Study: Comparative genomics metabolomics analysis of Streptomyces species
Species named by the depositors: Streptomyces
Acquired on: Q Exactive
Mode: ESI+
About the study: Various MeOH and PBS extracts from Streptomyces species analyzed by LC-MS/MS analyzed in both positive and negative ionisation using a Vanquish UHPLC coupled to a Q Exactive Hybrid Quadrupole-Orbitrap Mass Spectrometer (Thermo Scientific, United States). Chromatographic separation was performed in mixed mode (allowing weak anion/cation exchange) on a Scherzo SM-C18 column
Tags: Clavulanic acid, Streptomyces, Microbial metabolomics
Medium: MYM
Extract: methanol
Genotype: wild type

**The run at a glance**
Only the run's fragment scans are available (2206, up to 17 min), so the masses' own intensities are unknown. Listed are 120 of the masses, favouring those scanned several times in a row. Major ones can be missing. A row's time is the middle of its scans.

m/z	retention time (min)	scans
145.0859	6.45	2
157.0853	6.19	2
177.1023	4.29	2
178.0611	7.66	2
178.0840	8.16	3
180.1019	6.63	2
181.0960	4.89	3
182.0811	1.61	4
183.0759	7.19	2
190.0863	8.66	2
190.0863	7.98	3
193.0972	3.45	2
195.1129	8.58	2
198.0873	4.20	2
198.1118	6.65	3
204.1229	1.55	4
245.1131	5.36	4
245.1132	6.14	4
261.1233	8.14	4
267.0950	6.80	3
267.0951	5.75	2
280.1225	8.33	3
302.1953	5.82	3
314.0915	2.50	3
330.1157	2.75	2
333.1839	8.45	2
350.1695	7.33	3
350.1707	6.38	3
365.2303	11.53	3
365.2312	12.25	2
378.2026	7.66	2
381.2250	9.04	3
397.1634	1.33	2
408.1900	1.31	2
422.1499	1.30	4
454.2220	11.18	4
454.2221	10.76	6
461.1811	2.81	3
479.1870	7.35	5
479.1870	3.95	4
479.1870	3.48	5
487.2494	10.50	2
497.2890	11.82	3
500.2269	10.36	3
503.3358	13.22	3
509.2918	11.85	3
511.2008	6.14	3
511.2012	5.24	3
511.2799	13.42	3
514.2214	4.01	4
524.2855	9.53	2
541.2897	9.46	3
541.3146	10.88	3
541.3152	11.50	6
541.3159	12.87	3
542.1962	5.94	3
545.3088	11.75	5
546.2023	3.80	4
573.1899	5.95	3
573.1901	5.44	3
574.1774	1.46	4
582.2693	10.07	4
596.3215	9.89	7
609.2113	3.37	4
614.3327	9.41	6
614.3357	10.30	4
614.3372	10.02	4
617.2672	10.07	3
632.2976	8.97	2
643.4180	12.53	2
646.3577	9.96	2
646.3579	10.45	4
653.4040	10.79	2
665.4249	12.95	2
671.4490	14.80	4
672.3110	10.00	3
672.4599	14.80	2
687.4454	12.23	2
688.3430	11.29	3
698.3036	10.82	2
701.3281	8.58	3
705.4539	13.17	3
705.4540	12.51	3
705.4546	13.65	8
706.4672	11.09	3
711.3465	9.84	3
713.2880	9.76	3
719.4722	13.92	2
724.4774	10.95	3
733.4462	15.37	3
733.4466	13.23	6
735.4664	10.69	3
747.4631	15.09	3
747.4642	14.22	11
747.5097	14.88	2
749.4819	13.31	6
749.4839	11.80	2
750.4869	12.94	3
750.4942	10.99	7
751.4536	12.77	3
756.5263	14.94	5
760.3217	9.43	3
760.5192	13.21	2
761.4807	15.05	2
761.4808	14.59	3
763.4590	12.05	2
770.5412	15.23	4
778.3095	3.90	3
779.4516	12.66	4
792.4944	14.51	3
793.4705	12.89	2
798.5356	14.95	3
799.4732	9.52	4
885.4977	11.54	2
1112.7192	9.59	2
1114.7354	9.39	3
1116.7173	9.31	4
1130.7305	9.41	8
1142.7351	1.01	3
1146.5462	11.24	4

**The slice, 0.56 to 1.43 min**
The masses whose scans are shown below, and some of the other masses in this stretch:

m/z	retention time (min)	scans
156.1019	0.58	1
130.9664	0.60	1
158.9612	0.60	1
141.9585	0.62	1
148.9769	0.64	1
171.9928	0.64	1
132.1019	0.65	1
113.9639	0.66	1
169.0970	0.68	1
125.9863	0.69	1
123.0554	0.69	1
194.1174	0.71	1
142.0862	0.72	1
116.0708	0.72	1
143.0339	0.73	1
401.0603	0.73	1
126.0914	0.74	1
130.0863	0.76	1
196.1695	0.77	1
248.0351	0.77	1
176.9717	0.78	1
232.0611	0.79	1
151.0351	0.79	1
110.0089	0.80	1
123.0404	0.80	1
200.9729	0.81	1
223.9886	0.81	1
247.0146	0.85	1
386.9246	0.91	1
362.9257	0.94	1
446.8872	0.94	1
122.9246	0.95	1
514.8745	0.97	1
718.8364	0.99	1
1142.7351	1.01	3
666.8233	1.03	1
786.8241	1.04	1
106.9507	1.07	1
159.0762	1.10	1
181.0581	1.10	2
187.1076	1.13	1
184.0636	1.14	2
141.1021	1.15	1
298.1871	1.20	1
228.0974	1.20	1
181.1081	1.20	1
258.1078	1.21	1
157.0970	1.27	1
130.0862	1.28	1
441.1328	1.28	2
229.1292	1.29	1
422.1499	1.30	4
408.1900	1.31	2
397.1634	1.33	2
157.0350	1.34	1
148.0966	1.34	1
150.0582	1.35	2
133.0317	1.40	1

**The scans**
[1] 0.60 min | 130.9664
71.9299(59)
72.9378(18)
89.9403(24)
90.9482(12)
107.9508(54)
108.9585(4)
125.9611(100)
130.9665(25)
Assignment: Likely inorganic or metal-containing ion. (p = 0.80)

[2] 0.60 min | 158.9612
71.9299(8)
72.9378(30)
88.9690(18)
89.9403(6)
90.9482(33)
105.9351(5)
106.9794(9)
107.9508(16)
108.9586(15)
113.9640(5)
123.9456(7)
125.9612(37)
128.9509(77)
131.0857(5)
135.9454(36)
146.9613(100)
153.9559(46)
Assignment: Likely inorganic or metal-containing ion. (p = 0.80)

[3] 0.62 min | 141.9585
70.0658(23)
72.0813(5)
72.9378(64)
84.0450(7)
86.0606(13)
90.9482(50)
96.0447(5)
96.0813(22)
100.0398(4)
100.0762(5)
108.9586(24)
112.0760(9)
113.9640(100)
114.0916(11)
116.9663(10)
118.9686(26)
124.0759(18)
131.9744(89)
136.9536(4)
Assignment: Likely inorganic or metal-containing ion. (p = 0.80)

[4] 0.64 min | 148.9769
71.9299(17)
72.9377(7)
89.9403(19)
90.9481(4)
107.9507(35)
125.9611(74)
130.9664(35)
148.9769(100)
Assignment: Likely inorganic or metal-containing ion. (p = 0.80)

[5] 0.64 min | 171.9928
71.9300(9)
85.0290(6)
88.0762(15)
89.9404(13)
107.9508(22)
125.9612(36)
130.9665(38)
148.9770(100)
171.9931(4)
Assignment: Likely inorganic or metal-containing ion. (p = 0.80)

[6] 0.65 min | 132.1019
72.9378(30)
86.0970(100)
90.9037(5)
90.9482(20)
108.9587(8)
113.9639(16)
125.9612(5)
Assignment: Tentatively Leucine, CC(C)CC(N)C(=O)O or a related isomer (C6H13NO2, [M+H]+). (p = 0.68). Likely class: Carboxylic acids and derivatives.
Fragment ions: 86.0970 = C5H12N+ loss of CH2O2

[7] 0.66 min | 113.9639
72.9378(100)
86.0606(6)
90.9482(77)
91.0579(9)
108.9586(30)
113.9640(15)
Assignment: Probably not a sample metabolite as such: iron adduct ion, FeC2H4NO+. (p = 0.97)

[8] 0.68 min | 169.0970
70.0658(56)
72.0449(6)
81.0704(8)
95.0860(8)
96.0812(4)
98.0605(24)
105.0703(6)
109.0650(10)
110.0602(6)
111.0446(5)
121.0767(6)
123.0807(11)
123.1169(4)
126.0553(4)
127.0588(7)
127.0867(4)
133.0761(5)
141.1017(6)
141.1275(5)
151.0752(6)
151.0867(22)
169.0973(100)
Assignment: C8H13N2O2+; most likely C8H12N2O2 as [M+H]+. No structure assigned. (p = 0.81).
Structure candidates for C8H12N2O2 [M+H]+, most likely first: Cyclo(-Ala-Pro), CC1N=C(O)C2CCCN2C1=O 0.26; N-prop-2-enoylpyrrolidine-2-carboxamide, C=CC(=O)NC(=O)C1CCCN1 0.05; something else 0.69
Fragment ions: 70.0658 = C4H8N+ loss of C4H5NO2; 72.0449 = C3H6NO+ loss of C5H7NO; 81.0704 = C6H9+ loss of C2H4N2O2; 95.0860 = C7H11+ loss of CH2N2O2; 96.0812 = C6H10N+ loss of C2H3NO2; 98.0605 = C5H8NO+ loss of C3H5NO; 109.0650 = C7H9O+ loss of CH4N2O; 110.0602 = C6H8NO+ loss of C2H5NO; 111.0446 = C6H7O2+ loss of C2H6N2; 121.0767 = C7H9N2+ loss of CH4O2; 126.0553 = C6H8NO2+ loss of C2H5N; 127.0867 = C6H11N2O+ loss of C2H2O; 133.0761 = C8H9N2+ loss of 2 H2O; 141.1017 = C7H13N2O+ loss of CO; 151.0867 = C8H11N2O+ loss of H2O; 169.0973 = C8H13N2O2+ (precursor)

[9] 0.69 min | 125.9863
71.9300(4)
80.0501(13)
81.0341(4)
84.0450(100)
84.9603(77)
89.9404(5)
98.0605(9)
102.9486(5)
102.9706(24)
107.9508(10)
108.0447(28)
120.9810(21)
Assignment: Probably not a sample metabolite as such: calcium adduct ion, CaC3H4NO2+. (p = 0.65)

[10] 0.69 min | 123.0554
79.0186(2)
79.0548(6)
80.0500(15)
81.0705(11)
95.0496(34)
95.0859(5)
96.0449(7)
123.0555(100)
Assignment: Composition C6H7N2O+; not identified further.

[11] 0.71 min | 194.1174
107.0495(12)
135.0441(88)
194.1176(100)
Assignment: Tentatively (4-carboxyphenyl)methyl-trimethylazanium, C[N+](C)(C)Cc1ccc(C(=O)O)cc1 or a related isomer (C11H16NO2, [M]+). (p = 0.52).
Structure candidates for C11H16NO2 [M]+, most likely first: (4-carboxyphenyl)methyl-trimethylazanium, C[N+](C)(C)Cc1ccc(C(=O)O)cc1 0.34; (3-carboxyphenyl)methyl-trimethylazanium, C[N+](C)(C)Cc1cccc(C(=O)O)c1 0.06; something else 0.60
Fragment ions: 107.0495 = C7H7O+ loss of C4H9NO; 135.0441 = C8H7O2+ loss of C3H9N; 194.1176 = C11H16NO2+ (precursor)

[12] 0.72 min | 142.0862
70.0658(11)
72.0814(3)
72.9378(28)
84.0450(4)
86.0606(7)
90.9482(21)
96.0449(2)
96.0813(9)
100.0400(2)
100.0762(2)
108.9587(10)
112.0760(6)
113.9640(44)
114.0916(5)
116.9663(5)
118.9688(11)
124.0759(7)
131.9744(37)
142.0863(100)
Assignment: Ion formula probably C7H12NO2+. Much of the strong signal is not assigned to this ion.

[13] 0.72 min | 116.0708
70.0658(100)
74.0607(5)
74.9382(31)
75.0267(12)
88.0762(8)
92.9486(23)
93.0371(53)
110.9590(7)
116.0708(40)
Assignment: [M+H]+ of C5H9NO2, probably Proline, O=C(O)C1CCCN1.

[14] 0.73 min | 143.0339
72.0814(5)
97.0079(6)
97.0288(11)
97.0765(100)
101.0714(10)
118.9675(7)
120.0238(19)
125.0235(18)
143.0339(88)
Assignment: C6H7O4+; most likely C6H6O4 as [M+H]+. No structure assigned.

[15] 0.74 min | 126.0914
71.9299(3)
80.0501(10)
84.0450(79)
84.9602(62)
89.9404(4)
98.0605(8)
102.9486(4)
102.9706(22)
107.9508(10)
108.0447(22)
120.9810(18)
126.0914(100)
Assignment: Composition C7H12NO+; not identified further. A better scan would help confirm this.

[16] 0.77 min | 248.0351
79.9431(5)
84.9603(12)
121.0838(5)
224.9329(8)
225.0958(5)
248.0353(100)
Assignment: Likely inorganic or metal-containing ion. (p = 0.65)

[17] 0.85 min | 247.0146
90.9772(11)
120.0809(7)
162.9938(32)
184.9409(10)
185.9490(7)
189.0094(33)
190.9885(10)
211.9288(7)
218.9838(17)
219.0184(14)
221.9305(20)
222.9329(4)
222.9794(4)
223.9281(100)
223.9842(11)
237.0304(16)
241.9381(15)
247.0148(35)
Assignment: Neutral losses: C2H4 to 218.9838.

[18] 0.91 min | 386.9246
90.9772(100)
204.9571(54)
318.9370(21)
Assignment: Likely inorganic or metal-containing ion. (p = 0.80)

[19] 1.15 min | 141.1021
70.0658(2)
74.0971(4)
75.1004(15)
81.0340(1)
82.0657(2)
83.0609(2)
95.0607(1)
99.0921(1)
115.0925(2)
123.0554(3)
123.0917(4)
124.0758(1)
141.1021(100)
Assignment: C7H13N2O+; most likely C7H12N2O as [M+H]+. No structure assigned.

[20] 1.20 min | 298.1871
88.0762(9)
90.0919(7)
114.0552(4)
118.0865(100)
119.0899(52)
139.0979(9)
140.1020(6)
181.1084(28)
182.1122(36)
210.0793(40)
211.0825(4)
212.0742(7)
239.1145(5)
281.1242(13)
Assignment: Ion formula probably C13H24N5O3+. Much of the strong signal is not assigned to this ion.

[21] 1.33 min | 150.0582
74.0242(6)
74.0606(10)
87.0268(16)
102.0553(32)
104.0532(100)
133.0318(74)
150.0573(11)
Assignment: [M+H]+ of Methionine (C5H11NO2S); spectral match. NC(CCSC)C(=O)O. Belongs to Organic acids and derivatives > Carboxylic acids and derivatives.
Fragment ions: 74.0242 = C2H4NO2+ loss of C3H8S; 74.0606 = C3H8NO+ loss of C2H4OS; 87.0268 = C4H7S+ loss of CH5NO2; 102.0553 = C4H8NO2+ loss of CH4S; 104.0532 = C4H10NS+ loss of CH2O2; 133.0318 = C5H9O2S+ loss of NH3; 150.0573 = C5H12NO2S+ (precursor)

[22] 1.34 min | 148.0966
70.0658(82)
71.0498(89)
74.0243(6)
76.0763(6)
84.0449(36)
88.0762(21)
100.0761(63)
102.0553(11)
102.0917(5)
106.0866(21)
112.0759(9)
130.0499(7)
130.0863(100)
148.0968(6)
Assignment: Composition C6H14NO3+; not identified further. (p = 1.00).
Fragment ions: 70.0658 = C4H8N+ loss of C2H6O3; 71.0498 = C4H7O+ loss of C2H7NO2; 74.0243 = C2H4NO2+ loss of C4H10O; 76.0763 = C3H10NO+ loss of C3H4O2; 84.0449 = C4H6NO+; 88.0762 = C4H10NO+ loss of C2H4O2; 100.0761 = C5H10NO+ loss of CH4O2; 102.0553 = C4H8NO2+ loss of C2H6O; 102.0917 = C5H12NO+ loss of CH2O2; 106.0866 = C4H12NO2+ loss of C2H2O; 112.0759 = C6H10NO+ loss of 2 H2O; 130.0863 = C6H12NO2+ loss of H2O; 148.0968 = C6H14NO3+ (precursor)

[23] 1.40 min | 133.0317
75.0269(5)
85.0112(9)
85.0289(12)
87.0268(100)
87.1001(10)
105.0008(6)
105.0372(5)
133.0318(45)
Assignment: Comes out with scan 21, and the two masses fit one molecule, C5H11NO2S, as [M+H]+ there and [M+H-NH3]+ here. That would make the ion C5H9O2S+.
Structure candidates for C5H8O2S [M+H]+, most likely first: 3-methylsulfanyloxolan-2-one, CSC1CCOC1=O 0.49; C=CCOC(=O)SC (in silico) 0.04; something else 0.47
Fragment ions: 75.0269 = C3H7S+ loss of C2H2O2; 85.0112 = C4H5S+ loss of CH4O2; 85.0289 = C4H5O2+ loss of CH4S; 87.0268 = C4H7S+ loss of CH2O2; 105.0008 = C3H5O2S+ loss of C2H4; 105.0372 = C4H9OS+ loss of CO; 133.0318 = C5H9O2S+ (precursor)

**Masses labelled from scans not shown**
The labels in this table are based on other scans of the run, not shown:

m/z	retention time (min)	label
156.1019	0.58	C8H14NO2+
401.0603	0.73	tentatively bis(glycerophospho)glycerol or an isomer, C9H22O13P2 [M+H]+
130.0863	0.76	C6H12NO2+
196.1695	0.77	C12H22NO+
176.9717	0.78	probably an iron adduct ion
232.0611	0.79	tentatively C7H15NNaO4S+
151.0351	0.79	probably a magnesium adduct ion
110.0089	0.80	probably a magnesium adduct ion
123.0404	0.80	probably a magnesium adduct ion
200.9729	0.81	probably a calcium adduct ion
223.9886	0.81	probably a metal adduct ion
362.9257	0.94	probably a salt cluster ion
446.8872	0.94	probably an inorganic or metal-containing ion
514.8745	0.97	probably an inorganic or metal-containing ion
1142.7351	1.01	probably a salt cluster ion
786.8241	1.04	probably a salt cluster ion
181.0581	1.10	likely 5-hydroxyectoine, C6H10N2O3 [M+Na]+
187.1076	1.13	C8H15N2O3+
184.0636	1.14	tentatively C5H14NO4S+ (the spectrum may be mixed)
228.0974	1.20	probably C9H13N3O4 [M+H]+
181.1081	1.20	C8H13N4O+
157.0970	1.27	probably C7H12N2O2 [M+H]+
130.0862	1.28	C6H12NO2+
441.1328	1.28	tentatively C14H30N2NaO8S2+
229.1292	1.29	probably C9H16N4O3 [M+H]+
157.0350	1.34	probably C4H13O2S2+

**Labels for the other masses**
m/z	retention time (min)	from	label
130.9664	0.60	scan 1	probably an inorganic or metal-containing ion
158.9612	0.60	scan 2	probably an inorganic or metal-containing ion
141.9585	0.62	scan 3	probably an inorganic or metal-containing ion
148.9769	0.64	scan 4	probably an inorganic or metal-containing ion
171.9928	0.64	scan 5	probably an inorganic or metal-containing ion
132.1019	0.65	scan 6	tentatively Leucine or an isomer, C6H13NO2 [M+H]+
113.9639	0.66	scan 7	probably an iron adduct ion
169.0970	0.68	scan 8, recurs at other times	probably C8H12N2O2 [M+H]+ (perhaps background, or a peak's tail)
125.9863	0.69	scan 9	probably a calcium adduct ion
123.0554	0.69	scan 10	probably C6H7N2O+
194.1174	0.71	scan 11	tentatively (4-carboxyphenyl)methyl-trimethylazanium or an isomer, C11H16NO2 [M]+, usually a lab contaminant
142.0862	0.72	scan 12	tentatively C7H12NO2+ (the spectrum may be mixed)
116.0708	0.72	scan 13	likely Proline, C5H9NO2 [M+H]+
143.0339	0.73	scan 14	probably C6H6O4 [M+H]+
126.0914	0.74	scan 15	probably C7H12NO+
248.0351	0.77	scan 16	probably an inorganic or metal-containing ion
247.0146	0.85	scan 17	unassigned
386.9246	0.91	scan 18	probably an inorganic or metal-containing ion
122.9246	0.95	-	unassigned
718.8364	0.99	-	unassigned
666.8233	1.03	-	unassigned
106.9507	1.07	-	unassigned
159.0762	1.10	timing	probably [M+H]+ of the molecule that gives 181.0581 (likely 5-hydroxyectoine)
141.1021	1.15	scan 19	probably C7H12N2O [M+H]+
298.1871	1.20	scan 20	tentatively C13H24N5O3+ (the spectrum may be mixed)
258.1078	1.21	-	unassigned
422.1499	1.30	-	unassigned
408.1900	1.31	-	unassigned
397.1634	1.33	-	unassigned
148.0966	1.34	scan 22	C6H14NO3+
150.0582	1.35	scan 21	putatively Methionine, C5H11NO2S [M+H]+
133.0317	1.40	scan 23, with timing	probably [M+H-NH3]+ of the molecule that gives 150.0582 (putatively Methionine)

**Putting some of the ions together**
- At 1.10 min, 2 masses probably come from one molecule, likely 5-hydroxyectoine (C6H10N2O3): 181.0581 [M+Na]+ and 159.0762 [M+H]+.
- At 1.35 min, 2 masses probably come from one molecule, putatively Methionine (C5H11NO2S): 150.0582 [M+H]+ and 133.0317 [M+H-NH3]+.